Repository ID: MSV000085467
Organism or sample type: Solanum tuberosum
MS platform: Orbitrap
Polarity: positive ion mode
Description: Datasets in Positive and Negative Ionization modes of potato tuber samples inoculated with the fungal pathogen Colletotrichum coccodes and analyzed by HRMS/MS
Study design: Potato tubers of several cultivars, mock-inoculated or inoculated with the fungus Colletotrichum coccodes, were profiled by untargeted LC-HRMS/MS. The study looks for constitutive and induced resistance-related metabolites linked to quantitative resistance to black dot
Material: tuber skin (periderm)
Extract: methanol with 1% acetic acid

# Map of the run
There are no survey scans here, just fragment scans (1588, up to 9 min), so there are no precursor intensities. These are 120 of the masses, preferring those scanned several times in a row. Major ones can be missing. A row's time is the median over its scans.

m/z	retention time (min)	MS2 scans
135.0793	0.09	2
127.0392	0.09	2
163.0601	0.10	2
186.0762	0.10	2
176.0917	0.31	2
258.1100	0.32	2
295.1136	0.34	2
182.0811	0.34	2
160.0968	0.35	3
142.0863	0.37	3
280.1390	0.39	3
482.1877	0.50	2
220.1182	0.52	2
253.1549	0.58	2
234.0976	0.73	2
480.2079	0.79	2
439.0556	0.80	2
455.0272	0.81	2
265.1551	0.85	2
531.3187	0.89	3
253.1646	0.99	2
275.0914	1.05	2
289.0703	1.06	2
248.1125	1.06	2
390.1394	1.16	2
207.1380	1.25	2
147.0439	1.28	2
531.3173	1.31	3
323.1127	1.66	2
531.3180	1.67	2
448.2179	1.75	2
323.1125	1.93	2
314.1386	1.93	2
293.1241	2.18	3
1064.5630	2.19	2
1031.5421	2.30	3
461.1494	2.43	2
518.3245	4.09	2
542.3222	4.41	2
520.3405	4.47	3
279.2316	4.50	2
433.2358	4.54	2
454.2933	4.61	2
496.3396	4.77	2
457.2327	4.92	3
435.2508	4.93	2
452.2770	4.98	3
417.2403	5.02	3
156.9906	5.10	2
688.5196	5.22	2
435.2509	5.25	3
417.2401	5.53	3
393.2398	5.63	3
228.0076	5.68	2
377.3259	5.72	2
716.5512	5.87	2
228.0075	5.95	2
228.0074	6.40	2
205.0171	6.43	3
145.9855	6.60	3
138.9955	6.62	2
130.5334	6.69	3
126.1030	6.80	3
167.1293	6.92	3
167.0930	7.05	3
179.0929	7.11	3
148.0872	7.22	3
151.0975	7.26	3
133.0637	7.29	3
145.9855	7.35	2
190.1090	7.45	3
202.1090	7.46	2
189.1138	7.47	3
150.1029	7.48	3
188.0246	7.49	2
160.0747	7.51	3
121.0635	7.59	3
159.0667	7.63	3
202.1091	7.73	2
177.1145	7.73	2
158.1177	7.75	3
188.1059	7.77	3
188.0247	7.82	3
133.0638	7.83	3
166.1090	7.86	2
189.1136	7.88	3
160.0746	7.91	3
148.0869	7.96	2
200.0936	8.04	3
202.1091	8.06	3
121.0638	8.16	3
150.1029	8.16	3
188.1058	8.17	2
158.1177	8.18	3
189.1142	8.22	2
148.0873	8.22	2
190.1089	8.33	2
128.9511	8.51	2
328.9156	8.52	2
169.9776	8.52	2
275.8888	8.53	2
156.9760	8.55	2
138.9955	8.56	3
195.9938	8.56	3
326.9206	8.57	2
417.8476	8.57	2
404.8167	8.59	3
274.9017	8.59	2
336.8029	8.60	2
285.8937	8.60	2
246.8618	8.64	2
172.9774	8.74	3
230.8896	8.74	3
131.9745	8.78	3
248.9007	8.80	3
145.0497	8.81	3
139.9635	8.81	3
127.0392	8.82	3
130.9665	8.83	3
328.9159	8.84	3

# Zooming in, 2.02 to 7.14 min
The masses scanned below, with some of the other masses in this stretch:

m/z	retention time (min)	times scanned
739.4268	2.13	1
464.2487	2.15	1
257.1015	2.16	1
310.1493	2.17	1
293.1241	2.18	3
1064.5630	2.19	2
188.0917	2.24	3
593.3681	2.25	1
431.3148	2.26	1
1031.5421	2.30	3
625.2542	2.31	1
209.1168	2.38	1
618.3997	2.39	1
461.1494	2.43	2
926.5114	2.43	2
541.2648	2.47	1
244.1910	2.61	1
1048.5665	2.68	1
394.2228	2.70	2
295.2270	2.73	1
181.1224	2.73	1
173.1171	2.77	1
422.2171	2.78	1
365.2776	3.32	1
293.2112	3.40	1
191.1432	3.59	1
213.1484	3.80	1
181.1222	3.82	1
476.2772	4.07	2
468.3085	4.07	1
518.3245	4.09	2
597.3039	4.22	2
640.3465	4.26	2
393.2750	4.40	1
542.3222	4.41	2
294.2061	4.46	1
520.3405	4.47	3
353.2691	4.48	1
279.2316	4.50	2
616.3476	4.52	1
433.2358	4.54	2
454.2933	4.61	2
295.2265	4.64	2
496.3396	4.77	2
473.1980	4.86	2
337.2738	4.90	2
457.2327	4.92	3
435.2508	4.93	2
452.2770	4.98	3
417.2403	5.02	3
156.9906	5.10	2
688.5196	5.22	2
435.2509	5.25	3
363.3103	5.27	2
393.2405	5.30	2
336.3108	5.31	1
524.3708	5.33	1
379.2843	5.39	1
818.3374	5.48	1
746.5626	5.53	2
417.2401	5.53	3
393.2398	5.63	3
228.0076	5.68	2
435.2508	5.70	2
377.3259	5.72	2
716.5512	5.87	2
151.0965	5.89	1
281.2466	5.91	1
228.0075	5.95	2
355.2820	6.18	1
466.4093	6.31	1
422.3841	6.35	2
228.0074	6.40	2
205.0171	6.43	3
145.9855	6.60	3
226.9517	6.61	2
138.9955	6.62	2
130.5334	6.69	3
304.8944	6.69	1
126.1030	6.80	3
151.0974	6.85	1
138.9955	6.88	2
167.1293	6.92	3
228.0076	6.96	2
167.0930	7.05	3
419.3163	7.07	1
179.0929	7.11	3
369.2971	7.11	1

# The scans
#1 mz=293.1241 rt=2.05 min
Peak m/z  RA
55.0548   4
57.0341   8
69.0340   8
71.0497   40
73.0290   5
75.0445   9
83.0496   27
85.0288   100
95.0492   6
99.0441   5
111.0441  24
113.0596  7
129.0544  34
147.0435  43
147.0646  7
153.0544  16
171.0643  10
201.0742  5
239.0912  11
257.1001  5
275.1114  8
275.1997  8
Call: Best ion formula, uncertain: C12H21O8+. A better scan would help confirm this. Confidence 0.79.
Peak assignments: m/z 239.0912 C12H15O5+; m/z 153.0544 C8H9O3+; m/z 147.0646 C6H11O4+; m/z 147.0435 C9H7O2+; m/z 129.0544 C6H9O3+; m/z 113.0596 C6H9O2+; m/z 111.0441 C6H7O2+; m/z 99.0441 C5H7O2+; m/z 95.0492 C6H7O+; m/z 85.0288 C4H5O2+; m/z 83.0496 C5H7O+; m/z 75.0445 C3H7O2+; m/z 73.0290 C3H5O2+; m/z 71.0497 C4H7O+; m/z 69.0340 C4H5O+; m/z 57.0341 C3H5O+; m/z 55.0548 C4H7+

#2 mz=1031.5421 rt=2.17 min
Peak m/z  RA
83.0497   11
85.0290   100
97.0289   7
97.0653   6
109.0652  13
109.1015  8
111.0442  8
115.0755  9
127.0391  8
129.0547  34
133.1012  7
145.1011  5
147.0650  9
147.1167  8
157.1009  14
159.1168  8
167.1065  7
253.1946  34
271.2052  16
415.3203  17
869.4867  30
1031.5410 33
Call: Ion formula C51H83O21+; adduct and structure open. Confidence 1.00.
Peak assignments: m/z 1031.5410 C51H83O21+ precursor; m/z 869.4867 C45H73O16+; m/z 415.3203 C27H43O3+; m/z 271.2052 C19H27O+; m/z 253.1946 C19H25+; m/z 167.1065 C10H15O2+; m/z 159.1168 C12H15+; m/z 157.1009 C12H13+; m/z 147.1167 C11H15+; m/z 147.0650 C6H11O4+; m/z 145.1011 C11H13+; m/z 133.1012 C10H13+; m/z 129.0547 C6H9O3+; m/z 127.0391 C6H7O3+; m/z 115.0755 C6H11O2+; m/z 111.0442 C6H7O2+; m/z 109.1015 C8H13+; m/z 109.0652 C7H9O+; m/z 97.0653 C6H9O+; m/z 97.0289 C5H5O2+; m/z 85.0290 C4H5O2+; m/z 83.0497 C5H7O+

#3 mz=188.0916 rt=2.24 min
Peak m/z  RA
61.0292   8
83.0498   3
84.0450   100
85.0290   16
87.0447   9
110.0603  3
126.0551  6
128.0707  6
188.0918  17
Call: Ion formula C8H14NO4+; adduct and structure open. Confidence 1.00.
Peak assignments: m/z 188.0918 C8H14NO4+ precursor; m/z 128.0707 C6H10NO2+; m/z 126.0551 C6H8NO2+; m/z 87.0447 C4H7O2+; m/z 85.0290 C4H5O2+; m/z 84.0450 C4H6NO+; m/z 61.0292 C2H5O2+

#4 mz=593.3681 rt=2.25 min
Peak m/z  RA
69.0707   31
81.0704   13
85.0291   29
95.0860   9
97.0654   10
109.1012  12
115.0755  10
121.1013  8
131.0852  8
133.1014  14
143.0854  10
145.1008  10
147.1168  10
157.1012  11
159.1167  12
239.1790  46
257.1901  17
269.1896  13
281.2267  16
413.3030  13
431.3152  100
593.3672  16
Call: Likely formula C33H52O9 ([M+H]+, ion C33H53O9+). Confidence 0.84.
Peak assignments: m/z 593.3672 C33H53O9+ precursor; m/z 431.3152 C27H43O4+; m/z 281.2267 C21H29+; m/z 269.1896 C19H25O+; m/z 257.1901 C18H25O+; m/z 239.1790 C18H23+; m/z 159.1167 C12H15+; m/z 157.1012 C12H13+; m/z 147.1168 C11H15+; m/z 145.1008 C11H13+; m/z 143.0854 C11H11+; m/z 133.1014 C10H13+; m/z 131.0852 C10H11+; m/z 121.1013 C9H13+; m/z 115.0755 C6H11O2+; m/z 109.1012 C8H13+; m/z 97.0654 C6H9O+; m/z 95.0860 C7H11+; m/z 85.0291 C4H5O2+; m/z 81.0704 C6H9+; m/z 69.0707 C5H9+

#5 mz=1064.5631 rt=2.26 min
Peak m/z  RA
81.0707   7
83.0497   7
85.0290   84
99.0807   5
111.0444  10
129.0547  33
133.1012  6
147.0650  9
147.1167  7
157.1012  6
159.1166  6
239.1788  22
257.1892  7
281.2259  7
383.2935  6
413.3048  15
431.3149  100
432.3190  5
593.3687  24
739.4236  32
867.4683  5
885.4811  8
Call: Ion formula C51H86NO22+; adduct and structure open. Confidence 0.99.
Peak assignments: m/z 593.3687 C33H53O9+; m/z 431.3149 C27H43O4+; m/z 413.3048 C27H41O3+; m/z 383.2935 C26H39O2+; m/z 281.2259 C21H29+; m/z 257.1892 C18H25O+; m/z 239.1788 C18H23+; m/z 159.1166 C12H15+; m/z 157.1012 C12H13+; m/z 147.1167 C11H15+; m/z 147.0650 C6H11O4+; m/z 133.1012 C10H13+; m/z 129.0547 C6H9O3+; m/z 111.0444 C6H7O2+; m/z 99.0807 C6H11O+; m/z 85.0290 C4H5O2+; m/z 83.0497 C5H7O+; m/z 81.0707 C6H9+

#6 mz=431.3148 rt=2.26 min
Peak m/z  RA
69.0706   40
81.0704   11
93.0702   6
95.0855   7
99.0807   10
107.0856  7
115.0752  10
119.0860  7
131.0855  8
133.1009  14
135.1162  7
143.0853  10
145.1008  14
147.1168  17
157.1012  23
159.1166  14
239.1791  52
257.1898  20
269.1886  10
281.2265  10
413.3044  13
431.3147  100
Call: Ion formula C27H43O4+; adduct and structure open. Confidence 0.99.
Peak assignments: m/z 431.3147 C27H43O4+ precursor; m/z 413.3044 C27H41O3+; m/z 281.2265 C21H29+; m/z 257.1898 C18H25O+; m/z 239.1791 C18H23+; m/z 159.1166 C12H15+; m/z 157.1012 C12H13+; m/z 147.1168 C11H15+; m/z 145.1008 C11H13+; m/z 143.0853 C11H11+; m/z 135.1162 C10H15+; m/z 133.1009 C10H13+; m/z 131.0855 C10H11+; m/z 119.0860 C9H11+; m/z 115.0752 C6H11O2+; m/z 107.0856 C8H11+; m/z 99.0807 C6H11O+; m/z 95.0855 C7H11+; m/z 93.0702 C7H9+; m/z 81.0704 C6H9+; m/z 69.0706 C5H9+

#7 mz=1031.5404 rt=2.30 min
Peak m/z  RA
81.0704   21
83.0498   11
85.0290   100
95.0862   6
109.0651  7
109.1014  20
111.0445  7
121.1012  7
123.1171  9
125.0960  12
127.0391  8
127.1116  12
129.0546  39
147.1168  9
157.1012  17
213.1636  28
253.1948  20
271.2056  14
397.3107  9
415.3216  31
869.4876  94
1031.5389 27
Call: Ion formula C51H83O21+; adduct and structure open. A better scan would help confirm this. Confidence 0.97.
Peak assignments: m/z 1031.5389 C51H83O21+ precursor; m/z 869.4876 C45H73O16+; m/z 415.3216 C27H43O3+; m/z 397.3107 C27H41O2+; m/z 271.2056 C19H27O+; m/z 253.1948 C19H25+; m/z 213.1636 C16H21+; m/z 157.1012 C12H13+; m/z 147.1168 C11H15+; m/z 129.0546 C6H9O3+; m/z 127.1116 C8H15O+; m/z 127.0391 C6H7O3+; m/z 125.0960 C8H13O+; m/z 123.1171 C9H15+; m/z 121.1012 C9H13+; m/z 111.0445 C6H7O2+; m/z 109.1014 C8H13+; m/z 109.0651 C7H9O+; m/z 95.0862 C7H11+; m/z 85.0290 C4H5O2+; m/z 83.0498 C5H7O+; m/z 81.0704 C6H9+
Ranked candidates: Protodioscin, CC(CCC1(O)OC2CC3C4CC=C5CC(OC6OC(CO)C(OC7OC(C)C(O)C(O)C7O)C(O)C6OC6OC(C)C(O)C(O)C6O)CCC5(C)C4CCC3(C)C2C1C)COC1OC(CO)C(O)C(O)C1O as [M+H-H2O]+: 26%; Pseudoprotodioscin, CC1=C(CCC(C)COC2OC(CO)C(O)C(O)C2O)OC2CC3C4CC=C5CC(OC6OC(CO)C(OC7OC(C)C(O)C(O)C7O)C(O)C6OC6OC(C)C(O)C(O)C6O)CCC5(C)C4CCC3(C)C12 as [M+H]+: 6%; CC(CCC1(O)OC2CC3C4CC=C5CC(OC6OC(CO)C(O)C(OC7OC(C)C(O)C(O)C7O)C6OC6OC(C)C(O)C(O)C6O)CCC5(C)C4CCC3(C)C2C1C)COC1OC(CO)C(O)C(O)C1O as [M+H-H2O]+: 3%; not listed: 65%

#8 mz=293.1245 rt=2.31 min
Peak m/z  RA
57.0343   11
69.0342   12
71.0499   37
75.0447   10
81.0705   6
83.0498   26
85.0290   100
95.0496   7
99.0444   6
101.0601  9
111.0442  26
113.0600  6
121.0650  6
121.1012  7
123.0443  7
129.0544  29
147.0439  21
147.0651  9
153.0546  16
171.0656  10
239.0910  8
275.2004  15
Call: Best ion formula, uncertain: C12H21O8+. A better scan would help confirm this. Confidence 0.78.
Peak assignments: m/z 239.0910 C12H15O5+; m/z 171.0656 C8H11O4+; m/z 153.0546 C8H9O3+; m/z 147.0651 C6H11O4+; m/z 147.0439 C9H7O2+; m/z 129.0544 C6H9O3+; m/z 123.0443 C7H7O2+; m/z 121.1012 C9H13+; m/z 121.0650 C8H9O+; m/z 113.0600 C6H9O2+; m/z 111.0442 C6H7O2+; m/z 101.0601 C5H9O2+; m/z 99.0444 C5H7O2+; m/z 95.0496 C6H7O+; m/z 85.0290 C4H5O2+; m/z 83.0498 C5H7O+; m/z 81.0705 C6H9+; m/z 75.0447 C3H7O2+; m/z 71.0499 C4H7O+; m/z 69.0342 C4H5O+; m/z 57.0343 C3H5O+
Ranked candidates for C12H22O9 [M+H-H2O]+: alpha-Rha-(1->2)-Rha, CC1OC(OC2C(O)OC(C)C(O)C2O)C(O)C(O)C1O: 16%; CC1OC(OC2C(C)OC(O)C(O)C2O)C(O)C(O)C1O: 3%; not listed: 81%

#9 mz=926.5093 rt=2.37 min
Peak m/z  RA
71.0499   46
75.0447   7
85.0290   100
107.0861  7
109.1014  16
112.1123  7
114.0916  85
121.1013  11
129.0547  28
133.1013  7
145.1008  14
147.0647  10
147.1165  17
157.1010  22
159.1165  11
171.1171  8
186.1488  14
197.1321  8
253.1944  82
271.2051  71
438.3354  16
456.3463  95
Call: Best ion formula, uncertain: C47H76NO17+. Confidence 0.69.
Peak assignments: m/z 271.2051 C19H27O+; m/z 253.1944 C19H25+; m/z 197.1321 C15H17+; m/z 186.1488 C10H20NO2+; m/z 171.1171 C13H15+; m/z 159.1165 C12H15+; m/z 157.1010 C12H13+; m/z 147.1165 C11H15+; m/z 147.0647 C6H11O4+; m/z 145.1008 C11H13+; m/z 133.1013 C10H13+; m/z 129.0547 C6H9O3+; m/z 121.1013 C9H13+; m/z 114.0916 C6H12NO+; m/z 112.1123 C7H14N+; m/z 109.1014 C8H13+; m/z 107.0861 C8H11+; m/z 85.0290 C4H5O2+; m/z 75.0447 C3H7O2+; m/z 71.0499 C4H7O+
Ranked candidates for C47H75NO17 [M+H]+: CC(=O)N1CC(C)CCC12OC1CC3C4CC=C5CC(OC6OC(CO)C(O)C(OC7OC(CO)C(O)C(O)C7O)C6OC6OC(C)C(O)C(O)C6O)CCC5(C)C4CCC3(C)C1C2C (in silico): 11%; CC(=O)OCC1OC(OC2C(CO)OC(OC3CCC4(C)C(=CCC5C4CCC4(C)C5CC5OC6(CCC(C)CN6)C(C)C54)C3)C(OC3OC(C)C(O)C(O)C3O)C2O)C(O)C(O)C1O: 3%; not listed: 86%

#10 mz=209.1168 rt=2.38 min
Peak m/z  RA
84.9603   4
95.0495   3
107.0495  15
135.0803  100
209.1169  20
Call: Ion formula C12H17O3+; adduct and structure open. Confidence 0.99.
Peak assignments: m/z 209.1169 C12H17O3+ precursor; m/z 135.0803 C9H11O+; m/z 107.0495 C7H7O+

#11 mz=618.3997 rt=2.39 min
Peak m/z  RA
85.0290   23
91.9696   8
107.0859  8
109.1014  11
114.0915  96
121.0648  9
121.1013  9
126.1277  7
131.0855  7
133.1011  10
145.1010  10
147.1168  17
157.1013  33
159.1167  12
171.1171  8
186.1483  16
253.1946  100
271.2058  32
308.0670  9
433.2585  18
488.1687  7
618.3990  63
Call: Likely formula C35H55NO8 ([M+H]+, ion C35H56NO8+). Confidence 0.97. Likely class: Steroids and steroid derivatives.
Peak assignments: m/z 618.3990 C35H56NO8+ precursor; m/z 433.2585 C25H37O6+; m/z 271.2058 C19H27O+; m/z 253.1946 C19H25+; m/z 186.1483 C10H20NO2+; m/z 171.1171 C13H15+; m/z 159.1167 C12H15+; m/z 157.1013 C12H13+; m/z 147.1168 C11H15+; m/z 145.1010 C11H13+; m/z 133.1011 C10H13+; m/z 131.0855 C10H11+; m/z 126.1277 C8H16N+; m/z 121.1013 C9H13+; m/z 121.0648 C8H9O+; m/z 114.0915 C6H12NO+; m/z 109.1014 C8H13+; m/z 107.0859 C8H11+; m/z 85.0290 C4H5O2+
Ranked candidates for C35H55NO8 [M+H]+: CC(=O)N1CC(C)CCC12OC1CC3C4CC=C5CC(OC6OC(CO)C(O)C(O)C6O)CCC5(C)C4CCC3(C)C1C2C (in silico): 21%; not listed: 79%

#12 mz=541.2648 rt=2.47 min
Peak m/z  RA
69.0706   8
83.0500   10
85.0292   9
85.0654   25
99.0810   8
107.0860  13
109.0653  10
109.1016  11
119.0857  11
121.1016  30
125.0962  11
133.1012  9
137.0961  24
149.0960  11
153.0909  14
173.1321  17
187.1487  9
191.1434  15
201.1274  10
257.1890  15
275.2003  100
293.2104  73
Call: Ion formula C27H41O11+; adduct and structure open. Confidence 0.91.
Peak assignments: m/z 293.2104 C18H29O3+; m/z 275.2003 C18H27O2+; m/z 201.1274 C14H17O+; m/z 191.1434 C13H19O+; m/z 187.1487 C14H19+; m/z 173.1321 C13H17+; m/z 153.0909 C9H13O2+; m/z 149.0960 C10H13O+; m/z 137.0961 C9H13O+; m/z 133.1012 C10H13+; m/z 125.0962 C8H13O+; m/z 121.1016 C9H13+; m/z 119.0857 C9H11+; m/z 109.1016 C8H13+; m/z 109.0653 C7H9O+; m/z 107.0860 C8H11+; m/z 99.0810 C6H11O+; m/z 85.0654 C5H9O+; m/z 85.0292 C4H5O2+; m/z 83.0500 C5H7O+; m/z 69.0706 C5H9+

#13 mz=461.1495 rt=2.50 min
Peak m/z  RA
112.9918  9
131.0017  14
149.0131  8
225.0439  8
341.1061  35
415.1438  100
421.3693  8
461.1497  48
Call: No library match. Ranked ion formulas (unconfirmed): C21H25N4O6S+, score 0.44. Precursor loses CH2O2 to 415.1438.

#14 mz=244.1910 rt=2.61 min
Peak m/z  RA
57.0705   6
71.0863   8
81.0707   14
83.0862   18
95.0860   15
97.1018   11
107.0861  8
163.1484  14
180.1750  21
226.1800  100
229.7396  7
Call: Likely formula C13H25NO3 ([M+H]+, ion C13H26NO3+). Confidence 0.95.
Peak assignments: m/z 226.1800 C13H24NO2+; m/z 180.1750 C12H22N+; m/z 163.1484 C12H19+; m/z 107.0861 C8H11+; m/z 97.1018 C7H13+; m/z 95.0860 C7H11+; m/z 83.0862 C6H11+; m/z 81.0707 C6H9+; m/z 71.0863 C5H11+; m/z 57.0705 C4H9+
Ranked candidates for C13H25NO3 [M+H]+: 13-amino-13-oxotridecanoic acid, NC(=O)CCCCCCCCCCCC(=O)O (in silico): 21%; not listed: 79%

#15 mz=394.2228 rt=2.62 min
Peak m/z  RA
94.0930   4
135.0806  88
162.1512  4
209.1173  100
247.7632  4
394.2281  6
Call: Likely Bisphenol A bis(2,3-dihydroxypropyl) ether, CC(C)(c1ccc(OCC(O)CO)cc1)c1ccc(OCC(O)CO)cc1 (C21H28O6, [M+NH4]+). Confidence 0.89.
Peak assignments: m/z 394.2281 C21H32NO6+ precursor; m/z 209.1173 C12H17O3+; m/z 135.0806 C9H11O+
Ranked candidates for C21H28O6 [M+NH4]+: Bisphenol A bis(2,3-dihydroxypropyl) ether, CC(C)(c1ccc(OCC(O)CO)cc1)c1ccc(OCC(O)CO)cc1: 89%; not listed: 11%

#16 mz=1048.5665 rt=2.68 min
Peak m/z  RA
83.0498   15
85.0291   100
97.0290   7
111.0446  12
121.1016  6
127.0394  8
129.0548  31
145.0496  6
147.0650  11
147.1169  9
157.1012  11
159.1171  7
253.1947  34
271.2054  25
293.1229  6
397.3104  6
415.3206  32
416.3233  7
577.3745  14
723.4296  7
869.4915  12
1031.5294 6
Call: Pseudoprotodioscin, CC1=C(CCC(C)COC2OC(CO)C(O)C(O)C2O)OC2CC3C4CC=C5CC(OC6OC(CO)C(OC7OC(C)C(O)C(O)C7O)C(O)C6OC6OC(C)C(O)C(O)C6O)CCC5(C)C4CCC3(C)C12 or a close isomer (C51H82O21, [M+NH4]+). Confidence 0.91. Likely class: Steroids and steroid derivatives.
Peak assignments: m/z 869.4915 C45H73O16+; m/z 723.4296 C39H63O12+; m/z 577.3745 C33H53O8+; m/z 415.3206 C27H43O3+; m/z 397.3104 C27H41O2+; m/z 293.1229 C12H21O8+; m/z 271.2054 C19H27O+; m/z 253.1947 C19H25+; m/z 159.1171 C12H15+; m/z 157.1012 C12H13+; m/z 147.1169 C11H15+; m/z 147.0650 C6H11O4+; m/z 145.0496 C6H9O4+; m/z 129.0548 C6H9O3+; m/z 127.0394 C6H7O3+; m/z 121.1016 C9H13+; m/z 111.0446 C6H7O2+; m/z 97.0290 C5H5O2+; m/z 85.0291 C4H5O2+; m/z 83.0498 C5H7O+
Ranked candidates for C51H82O21 [M+NH4]+: Pseudoprotodioscin, CC1=C(CCC(C)COC2OC(CO)C(O)C(O)C2O)OC2CC3C4CC=C5CC(OC6OC(CO)C(OC7OC(C)C(O)C(O)C7O)C(O)C6OC6OC(C)C(O)C(O)C6O)CCC5(C)C4CCC3(C)C12: 18%; CC1=C(CCC(C)COC2OC(CO)C(O)C(O)C2O)OC2CC3C4CC=C5CC(OC6OC(CO)C(O)C(OC7OC(C)C(O)C(O)C7O)C6OC6OC(C)C(O)C(O)C6O)CCC5(C)C4CCC3(C)C12: 6%; CC1=C(CCC(C)COC2C(O)OC(CO)C(O)C2O)OC2CC3C4CC=C5CC(OC6OC(CO)C(OC7OC(C)C(O)C(O)C7O)C(O)C6OC6OC(C)C(O)C(O)C6O)CCC5(C)C4CCC3(C)C12: 5%; not listed: 71%

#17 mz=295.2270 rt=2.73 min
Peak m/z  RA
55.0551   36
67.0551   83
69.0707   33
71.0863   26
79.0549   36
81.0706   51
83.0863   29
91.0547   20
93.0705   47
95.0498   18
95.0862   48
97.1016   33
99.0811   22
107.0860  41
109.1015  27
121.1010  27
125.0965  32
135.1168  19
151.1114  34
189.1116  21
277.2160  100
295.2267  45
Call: Ion formula C18H31O3+; adduct and structure open. Confidence 1.00.
Peak assignments: m/z 295.2267 C18H31O3+ precursor; m/z 277.2160 C18H29O2+; m/z 151.1114 C10H15O+; m/z 135.1168 C10H15+; m/z 125.0965 C8H13O+; m/z 121.1010 C9H13+; m/z 109.1015 C8H13+; m/z 107.0860 C8H11+; m/z 99.0811 C6H11O+; m/z 97.1016 C7H13+; m/z 95.0862 C7H11+; m/z 95.0498 C6H7O+; m/z 93.0705 C7H9+; m/z 91.0547 C7H7+; m/z 83.0863 C6H11+; m/z 81.0706 C6H9+; m/z 79.0549 C6H7+; m/z 71.0863 C5H11+; m/z 69.0707 C5H9+; m/z 67.0551 C5H7+; m/z 55.0551 C4H7+

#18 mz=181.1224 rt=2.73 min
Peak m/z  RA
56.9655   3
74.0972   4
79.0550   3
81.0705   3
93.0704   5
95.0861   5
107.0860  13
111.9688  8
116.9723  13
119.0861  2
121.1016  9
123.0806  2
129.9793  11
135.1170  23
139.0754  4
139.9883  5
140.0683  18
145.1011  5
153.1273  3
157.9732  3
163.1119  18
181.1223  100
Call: Likely Dihydroactinidiolide, CC1(C)CCCC2(C)OC(=O)C=C12 (C11H16O2, [M+H]+). Confidence 0.85.
Peak assignments: m/z 181.1223 C11H17O2+ precursor; m/z 163.1119 C11H15O+; m/z 153.1273 C10H17O+; m/z 145.1011 C11H13+; m/z 139.0754 C8H11O2+; m/z 135.1170 C10H15+; m/z 123.0806 C8H11O+; m/z 121.1016 C9H13+; m/z 119.0861 C9H11+; m/z 107.0860 C8H11+; m/z 95.0861 C7H11+; m/z 93.0704 C7H9+; m/z 81.0705 C6H9+; m/z 79.0550 C6H7+
Ranked candidates for C11H16O2 [M+H]+: Dihydroactinidiolide, CC1(C)CCCC2(C)OC(=O)C=C12: 85%; not listed: 15%

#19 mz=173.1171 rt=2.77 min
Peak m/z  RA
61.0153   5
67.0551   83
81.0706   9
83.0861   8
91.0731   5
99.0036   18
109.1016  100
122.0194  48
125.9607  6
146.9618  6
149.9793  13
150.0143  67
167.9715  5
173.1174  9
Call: Likely formula C9H16O3 ([M+H]+, ion C9H17O3+). Confidence 0.94.
Peak assignments: m/z 173.1174 C9H17O3+ precursor; m/z 109.1016 C8H13+; m/z 83.0861 C6H11+; m/z 81.0706 C6H9+; m/z 67.0551 C5H7+
Ranked candidates for C9H16O3 [M+H]+: FA 9:1+1O, O=CCCCCCCCC(=O)O: 11%; not listed: 89%

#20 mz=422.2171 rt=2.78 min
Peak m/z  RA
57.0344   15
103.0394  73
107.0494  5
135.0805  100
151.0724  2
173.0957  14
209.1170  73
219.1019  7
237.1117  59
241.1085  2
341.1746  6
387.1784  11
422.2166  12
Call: Likely formula C22H28O7 ([M+NH4]+, ion C22H32NO7+). Confidence 0.99.
Peak assignments: m/z 422.2166 C22H32NO7+ precursor; m/z 341.1746 C21H25O4+; m/z 237.1117 C13H17O4+; m/z 219.1019 C13H15O3+; m/z 209.1170 C12H17O3+; m/z 173.0957 C12H13O+; m/z 135.0805 C9H11O+; m/z 107.0494 C7H7O+; m/z 103.0394 C4H7O3+; m/z 57.0344 C3H5O+
Ranked candidates for C22H28O7 [M+NH4]+: CC(C)(c1ccc(OCC(O)CO)cc1)c1ccc(OCC(O)COC=O)cc1 (in silico): 19%; CC(C)(c1ccc(OCC(O)CO)cc1)c1ccc(OCC(CO)OC=O)cc1 (in silico): 3%; not listed: 78%

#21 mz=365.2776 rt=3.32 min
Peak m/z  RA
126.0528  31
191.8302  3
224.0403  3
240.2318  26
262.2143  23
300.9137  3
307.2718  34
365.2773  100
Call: Lauramidopropyl betaine, CCCCCCCCCCCC(=O)NCCC[N+](C)(C)CC(=O)[O-] or a close isomer (C19H38N2O3, [M+Na]+). Confidence 0.94. Likely class: Carboxylic acids and derivatives.
Peak assignments: m/z 365.2773 C19H38N2NaO3+ precursor; m/z 307.2718 C17H36N2NaO+; m/z 262.2143 C15H29NNaO+; m/z 240.2318 C15H30NO+; m/z 126.0528 C4H9NNaO2+

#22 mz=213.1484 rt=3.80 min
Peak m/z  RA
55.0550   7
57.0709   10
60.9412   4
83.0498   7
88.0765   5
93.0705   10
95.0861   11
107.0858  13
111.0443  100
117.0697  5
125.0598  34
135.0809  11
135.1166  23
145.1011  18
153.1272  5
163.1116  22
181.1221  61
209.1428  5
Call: Ion formula C12H21O3+; adduct and structure open. Confidence 1.00.
Peak assignments: m/z 181.1221 C11H17O2+; m/z 163.1116 C11H15O+; m/z 153.1272 C10H17O+; m/z 145.1011 C11H13+; m/z 135.1166 C10H15+; m/z 135.0809 C9H11O+; m/z 125.0598 C7H9O2+; m/z 117.0697 C9H9+; m/z 111.0443 C6H7O2+; m/z 107.0858 C8H11+; m/z 95.0861 C7H11+; m/z 93.0705 C7H9+; m/z 83.0498 C5H7O+; m/z 57.0709 C4H9+; m/z 55.0550 C4H7+

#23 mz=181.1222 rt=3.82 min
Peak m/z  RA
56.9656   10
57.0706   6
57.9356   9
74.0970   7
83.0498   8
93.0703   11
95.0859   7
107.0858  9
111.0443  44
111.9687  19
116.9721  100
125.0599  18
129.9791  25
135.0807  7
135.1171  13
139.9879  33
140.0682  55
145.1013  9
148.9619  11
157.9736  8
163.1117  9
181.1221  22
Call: Ion formula C11H17O2+; adduct and structure open. May be an in-source fragment. Much of the strong signal is not assigned to this ion.

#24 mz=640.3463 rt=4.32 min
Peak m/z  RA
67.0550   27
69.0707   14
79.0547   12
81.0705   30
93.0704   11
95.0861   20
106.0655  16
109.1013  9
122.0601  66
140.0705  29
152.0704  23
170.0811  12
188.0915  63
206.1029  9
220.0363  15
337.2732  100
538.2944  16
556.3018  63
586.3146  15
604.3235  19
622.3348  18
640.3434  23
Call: Likely formula C29H54NO12P ([M+H]+, ion C29H55NO12P+). Confidence 0.91.
Peak assignments: m/z 640.3434 C29H55NO12P+ precursor; m/z 622.3348 C29H53NO11P+; m/z 604.3235 C29H51NO10P+; m/z 586.3146 C29H49NO9P+; m/z 538.2944 C28H45NO7P+; m/z 337.2732 C21H37O3+; m/z 220.0363 C7H11NO5P+; m/z 206.1029 C8H16NO5+; m/z 188.0915 C8H14NO4+; m/z 170.0811 C8H12NO3+; m/z 152.0704 C8H10NO2+; m/z 140.0705 C7H10NO2+; m/z 122.0601 C7H8NO+; m/z 109.1013 C8H13+; m/z 106.0655 C7H8N+; m/z 95.0861 C7H11+; m/z 93.0704 C7H9+; m/z 81.0705 C6H9+; m/z 79.0547 C6H7+; m/z 69.0707 C5H9+; m/z 67.0550 C5H7+
Ranked candidates for C29H54NO12P [M+H]+: CCCCCC=CCC=CCCCCCCCC(=O)OCC(O)COP(=O)(O)OCCNCC1(O)OCC(O)C(O)C1O: 39%; CCCCCC=CCC=CCCCCCCCC(=O)OC(CO)COP(=O)(O)OCCNCC1(O)OCC(O)C(O)C1O: 27%; Hexosyl LPE 18:2, CCCCCC=CCC=CCCCCCCCC(=O)OC(CO)COP(=O)(O)OCCNC1OC(CO)C(O)C(O)C1O: 6%; not listed: 28%

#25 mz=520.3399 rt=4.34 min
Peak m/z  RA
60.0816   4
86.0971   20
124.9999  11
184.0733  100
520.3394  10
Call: Lipid LPC 18:2 (C26H50NO7P, [M+H]+), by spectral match.
Peak assignments: m/z 520.3394 C26H51NO7P+ precursor; m/z 184.0733 C5H15NO4P+; m/z 124.9999 C2H6O4P+; m/z 86.0971 C5H12N+

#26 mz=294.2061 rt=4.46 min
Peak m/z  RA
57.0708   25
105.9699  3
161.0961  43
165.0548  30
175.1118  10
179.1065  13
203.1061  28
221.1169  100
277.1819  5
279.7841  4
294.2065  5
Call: Ion formula C17H28NO3+; adduct and structure open. Confidence 1.00.
Peak assignments: m/z 294.2065 C17H28NO3+ precursor; m/z 277.1819 C17H25O3+; m/z 221.1169 C13H17O3+; m/z 179.1065 C11H15O2+; m/z 175.1118 C12H15O+; m/z 165.0548 C9H9O3+; m/z 161.0961 C11H13O+; m/z 57.0708 C4H9+

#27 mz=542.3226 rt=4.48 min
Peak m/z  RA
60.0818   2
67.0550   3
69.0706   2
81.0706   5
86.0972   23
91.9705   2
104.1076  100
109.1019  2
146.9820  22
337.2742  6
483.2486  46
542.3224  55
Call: Appears at about the same time as scan 25, and the two masses fit one molecule, C26H50NO7P, as [M+H]+ there and [M+Na]+ here. That would make the ion C26H50NNaO7P+.
Peak assignments: m/z 542.3224 C26H50NNaO7P+ precursor; m/z 483.2486 C23H41NaO7P+; m/z 337.2742 C21H37O3+; m/z 146.9820 C2H5NaO4P+; m/z 104.1076 C5H14NO+; m/z 86.0972 C5H12N+; m/z 81.0706 C6H9+

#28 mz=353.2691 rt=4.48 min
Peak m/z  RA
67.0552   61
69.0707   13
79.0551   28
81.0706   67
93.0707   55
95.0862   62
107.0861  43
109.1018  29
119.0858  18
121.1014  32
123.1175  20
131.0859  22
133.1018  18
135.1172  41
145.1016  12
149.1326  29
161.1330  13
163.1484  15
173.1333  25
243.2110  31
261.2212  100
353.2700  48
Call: Ion formula C21H37O4+; adduct and structure open. Confidence 1.00.
Peak assignments: m/z 353.2700 C21H37O4+ precursor; m/z 261.2212 C18H29O+; m/z 243.2110 C18H27+; m/z 173.1333 C13H17+; m/z 163.1484 C12H19+; m/z 161.1330 C12H17+; m/z 149.1326 C11H17+; m/z 145.1016 C11H13+; m/z 135.1172 C10H15+; m/z 133.1018 C10H13+; m/z 131.0859 C10H11+; m/z 123.1175 C9H15+; m/z 121.1014 C9H13+; m/z 119.0858 C9H11+; m/z 109.1018 C8H13+; m/z 107.0861 C8H11+; m/z 95.0862 C7H11+; m/z 93.0707 C7H9+; m/z 81.0706 C6H9+; m/z 79.0551 C6H7+; m/z 69.0707 C5H9+; m/z 67.0552 C5H7+

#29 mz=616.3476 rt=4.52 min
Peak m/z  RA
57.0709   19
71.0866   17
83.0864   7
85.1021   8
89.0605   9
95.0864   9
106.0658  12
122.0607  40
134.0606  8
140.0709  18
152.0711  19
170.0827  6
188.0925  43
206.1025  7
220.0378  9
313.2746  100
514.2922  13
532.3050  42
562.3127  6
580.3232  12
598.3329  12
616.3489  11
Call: Likely formula C27H54NO12P ([M+H]+, ion C27H55NO12P+). Confidence 0.93. Likely class: Glycerophospholipids.
Peak assignments: m/z 616.3489 C27H55NO12P+ precursor; m/z 580.3232 C27H51NO10P+; m/z 532.3050 C26H47NO8P+; m/z 514.2922 C26H45NO7P+; m/z 313.2746 C19H37O3+; m/z 220.0378 C7H11NO5P+; m/z 206.1025 C8H16NO5+; m/z 188.0925 C8H14NO4+; m/z 152.0711 C8H10NO2+; m/z 140.0709 C7H10NO2+; m/z 134.0606 C8H8NO+; m/z 122.0607 C7H8NO+; m/z 106.0658 C7H8N+; m/z 95.0864 C7H11+; m/z 89.0605 C4H9O2+; m/z 85.1021 C6H13+; m/z 83.0864 C6H11+; m/z 71.0866 C5H11+; m/z 57.0709 C4H9+
Ranked candidates for C27H54NO12P [M+H]+: CCCCCCCCCCCCCCCC(=O)OCC(O)COP(=O)(O)OCCNCC1(O)OCC(O)C(O)C1O: 24%; CCCCCCCCCCCCCCCC(=O)OC(CO)COP(=O)(O)OCCNCC1(O)OCC(O)C(O)C1O: 9%; not listed: 67%

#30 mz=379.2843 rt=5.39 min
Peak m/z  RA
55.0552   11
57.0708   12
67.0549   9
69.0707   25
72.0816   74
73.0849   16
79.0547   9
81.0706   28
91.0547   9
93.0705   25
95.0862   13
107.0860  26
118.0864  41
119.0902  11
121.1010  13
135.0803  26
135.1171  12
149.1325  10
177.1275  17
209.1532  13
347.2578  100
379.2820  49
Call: Best ion formula, uncertain: C23H39O4+. Confidence 0.71.
Peak assignments: m/z 379.2820 C23H39O4+ precursor; m/z 347.2578 C22H35O3+; m/z 209.1532 C13H21O2+; m/z 177.1275 C12H17O+; m/z 149.1325 C11H17+; m/z 135.1171 C10H15+; m/z 135.0803 C9H11O+; m/z 121.1010 C9H13+; m/z 107.0860 C8H11+; m/z 95.0862 C7H11+; m/z 93.0705 C7H9+; m/z 91.0547 C7H7+; m/z 81.0706 C6H9+; m/z 79.0547 C6H7+; m/z 69.0707 C5H9+; m/z 67.0549 C5H7+; m/z 57.0708 C4H9+; m/z 55.0552 C4H7+

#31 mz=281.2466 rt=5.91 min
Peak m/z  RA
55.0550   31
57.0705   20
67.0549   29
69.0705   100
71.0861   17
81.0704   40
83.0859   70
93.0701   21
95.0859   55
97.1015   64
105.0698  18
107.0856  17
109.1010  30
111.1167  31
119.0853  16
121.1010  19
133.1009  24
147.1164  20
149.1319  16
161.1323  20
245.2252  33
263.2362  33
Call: Ion formula C18H33O2+; adduct and structure open. Confidence 1.00.
Peak assignments: m/z 263.2362 C18H31O+; m/z 149.1319 C11H17+; m/z 147.1164 C11H15+; m/z 133.1009 C10H13+; m/z 121.1010 C9H13+; m/z 119.0853 C9H11+; m/z 111.1167 C8H15+; m/z 109.1010 C8H13+; m/z 107.0856 C8H11+; m/z 105.0698 C8H9+; m/z 97.1015 C7H13+; m/z 95.0859 C7H11+; m/z 93.0701 C7H9+; m/z 83.0859 C6H11+; m/z 81.0704 C6H9+; m/z 71.0861 C5H11+; m/z 69.0705 C5H9+; m/z 67.0549 C5H7+; m/z 57.0705 C4H9+; m/z 55.0550 C4H7+

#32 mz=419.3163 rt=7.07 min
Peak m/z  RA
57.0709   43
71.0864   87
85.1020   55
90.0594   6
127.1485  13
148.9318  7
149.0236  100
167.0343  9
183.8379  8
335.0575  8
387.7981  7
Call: Level 4: C26H42O4 | [M+H]+.
Peak assignments: m/z 167.0343 C8H7O4+; m/z 149.0236 C8H5O3+; m/z 127.1485 C9H19+; m/z 85.1020 C6H13+; m/z 71.0864 C5H11+; m/z 57.0709 C4H9+

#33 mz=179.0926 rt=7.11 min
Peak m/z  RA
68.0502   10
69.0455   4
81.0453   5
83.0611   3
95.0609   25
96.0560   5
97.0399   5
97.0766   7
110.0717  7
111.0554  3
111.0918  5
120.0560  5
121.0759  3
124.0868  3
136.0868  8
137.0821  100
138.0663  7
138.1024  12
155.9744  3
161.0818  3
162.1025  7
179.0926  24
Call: Ion formula C8H11N4O+; adduct and structure open. Confidence 0.96.
Peak assignments: m/z 179.0926 C8H11N4O+ precursor; m/z 138.0663 C6H8N3O+; m/z 137.0821 C6H9N4+; m/z 136.0868 C7H10N3+; m/z 120.0560 C6H6N3+; m/z 111.0918 C6H11N2+; m/z 110.0717 C5H8N3+; m/z 97.0766 C5H9N2+; m/z 97.0399 C4H5N2O+; m/z 96.0560 C4H6N3+; m/z 95.0609 C5H7N2+; m/z 81.0453 C4H5N2+; m/z 68.0502 C4H6N+

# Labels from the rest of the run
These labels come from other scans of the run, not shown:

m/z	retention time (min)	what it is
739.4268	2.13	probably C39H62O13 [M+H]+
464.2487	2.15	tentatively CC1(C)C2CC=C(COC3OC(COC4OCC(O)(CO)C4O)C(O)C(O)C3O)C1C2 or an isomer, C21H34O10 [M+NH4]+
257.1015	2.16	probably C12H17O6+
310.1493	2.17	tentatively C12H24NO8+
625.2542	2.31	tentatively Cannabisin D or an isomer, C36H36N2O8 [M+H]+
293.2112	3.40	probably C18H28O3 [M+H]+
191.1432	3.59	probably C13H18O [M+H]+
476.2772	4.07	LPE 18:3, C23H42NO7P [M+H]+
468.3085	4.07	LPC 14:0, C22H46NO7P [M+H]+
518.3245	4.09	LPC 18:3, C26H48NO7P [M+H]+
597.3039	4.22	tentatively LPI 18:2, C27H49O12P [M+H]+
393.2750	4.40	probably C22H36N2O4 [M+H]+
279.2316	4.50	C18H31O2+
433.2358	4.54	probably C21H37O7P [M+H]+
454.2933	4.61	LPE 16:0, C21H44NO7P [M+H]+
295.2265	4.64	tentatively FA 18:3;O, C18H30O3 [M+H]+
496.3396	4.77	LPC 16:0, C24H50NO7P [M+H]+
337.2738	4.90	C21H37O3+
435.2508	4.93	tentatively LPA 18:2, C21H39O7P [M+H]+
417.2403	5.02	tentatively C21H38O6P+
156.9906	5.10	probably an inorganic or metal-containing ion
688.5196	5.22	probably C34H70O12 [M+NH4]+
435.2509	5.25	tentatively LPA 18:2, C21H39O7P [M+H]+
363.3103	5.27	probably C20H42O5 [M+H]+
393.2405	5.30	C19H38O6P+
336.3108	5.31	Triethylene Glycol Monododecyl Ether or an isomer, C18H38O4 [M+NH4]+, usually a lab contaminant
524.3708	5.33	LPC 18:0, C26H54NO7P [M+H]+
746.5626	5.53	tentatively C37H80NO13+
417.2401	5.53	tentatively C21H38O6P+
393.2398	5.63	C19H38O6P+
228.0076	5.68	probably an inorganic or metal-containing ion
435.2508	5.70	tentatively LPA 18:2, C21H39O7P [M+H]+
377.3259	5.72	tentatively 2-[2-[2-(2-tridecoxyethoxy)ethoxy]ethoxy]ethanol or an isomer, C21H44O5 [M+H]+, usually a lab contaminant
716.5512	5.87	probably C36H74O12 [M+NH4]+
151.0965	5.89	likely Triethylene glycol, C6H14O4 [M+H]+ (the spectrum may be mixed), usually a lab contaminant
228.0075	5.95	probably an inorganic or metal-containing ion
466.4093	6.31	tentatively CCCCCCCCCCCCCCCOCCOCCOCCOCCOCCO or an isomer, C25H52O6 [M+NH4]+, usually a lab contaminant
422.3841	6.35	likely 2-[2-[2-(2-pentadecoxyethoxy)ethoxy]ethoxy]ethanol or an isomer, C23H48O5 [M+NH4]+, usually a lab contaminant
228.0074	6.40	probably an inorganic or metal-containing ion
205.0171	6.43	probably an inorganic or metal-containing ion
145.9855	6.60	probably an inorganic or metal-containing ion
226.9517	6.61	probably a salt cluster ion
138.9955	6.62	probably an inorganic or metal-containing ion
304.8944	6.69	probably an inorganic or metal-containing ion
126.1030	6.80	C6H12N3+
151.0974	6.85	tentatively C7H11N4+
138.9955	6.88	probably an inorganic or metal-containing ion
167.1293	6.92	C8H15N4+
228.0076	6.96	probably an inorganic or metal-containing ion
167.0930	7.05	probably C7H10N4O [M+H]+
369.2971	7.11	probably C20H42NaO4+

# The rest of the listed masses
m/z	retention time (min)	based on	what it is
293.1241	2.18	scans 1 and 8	tentatively C12H21O8+
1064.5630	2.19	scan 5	C51H86NO22+
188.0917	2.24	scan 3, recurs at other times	C8H14NO4+ (perhaps background, or a peak's tail)
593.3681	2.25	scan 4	probably C33H52O9 [M+H]+
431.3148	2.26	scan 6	C27H43O4+
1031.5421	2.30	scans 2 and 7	C51H83O21+
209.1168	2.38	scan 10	C12H17O3+
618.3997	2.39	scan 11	probably C35H55NO8 [M+H]+
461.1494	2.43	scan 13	unknown
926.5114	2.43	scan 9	tentatively C47H76NO17+
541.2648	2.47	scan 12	C27H41O11+
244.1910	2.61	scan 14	probably C13H25NO3 [M+H]+
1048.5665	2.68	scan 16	Pseudoprotodioscin or an isomer, C51H82O21 [M+NH4]+
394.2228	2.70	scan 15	likely Bisphenol A bis(2,3-dihydroxypropyl) ether, C21H28O6 [M+NH4]+, usually a lab contaminant
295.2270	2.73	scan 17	C18H31O3+
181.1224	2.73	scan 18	likely Dihydroactinidiolide, C11H16O2 [M+H]+
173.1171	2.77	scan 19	probably C9H16O3 [M+H]+
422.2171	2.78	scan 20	probably C22H28O7 [M+NH4]+
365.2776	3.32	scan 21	Lauramidopropyl betaine or an isomer, C19H38N2O3 [M+Na]+, usually a lab contaminant
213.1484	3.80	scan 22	C12H21O3+
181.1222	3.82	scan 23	probably C11H17O2+ (the spectrum may be mixed)
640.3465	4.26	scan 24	probably C29H54NO12P [M+H]+
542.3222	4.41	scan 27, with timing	probably [M+Na]+ of the molecule that gives 520.3405 (putatively LPC 18:2)
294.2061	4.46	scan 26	C17H28NO3+
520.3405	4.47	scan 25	putatively LPC 18:2, C26H50NO7P [M+H]+
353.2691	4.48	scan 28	C21H37O4+
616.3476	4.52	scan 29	probably C27H54NO12P [M+H]+
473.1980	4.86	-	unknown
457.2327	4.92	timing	probably [M+Na]+ of the molecule that gives 435.2508 (tentatively LPA 18:2)
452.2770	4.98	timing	probably [M+NH4]+ of the molecule that gives 435.2508 (tentatively LPA 18:2)
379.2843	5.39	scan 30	tentatively C23H39O4+
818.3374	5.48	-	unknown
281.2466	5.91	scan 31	C18H33O2+
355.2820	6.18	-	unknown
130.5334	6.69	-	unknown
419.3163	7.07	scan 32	probably C26H42O4 [M+H]+
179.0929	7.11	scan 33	C8H11N4O+

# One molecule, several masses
- At 4.47 min, 2 masses probably come from one molecule, putatively LPC 18:2 (C26H50NO7P): 520.3405 [M+H]+ and 542.3222 [M+Na]+.
- At 4.93 min, 3 masses probably come from one molecule, tentatively LPA 18:2 (C21H39O7P): 435.2508 [M+H]+, 457.2327 [M+Na]+ and 452.2770 [M+NH4]+.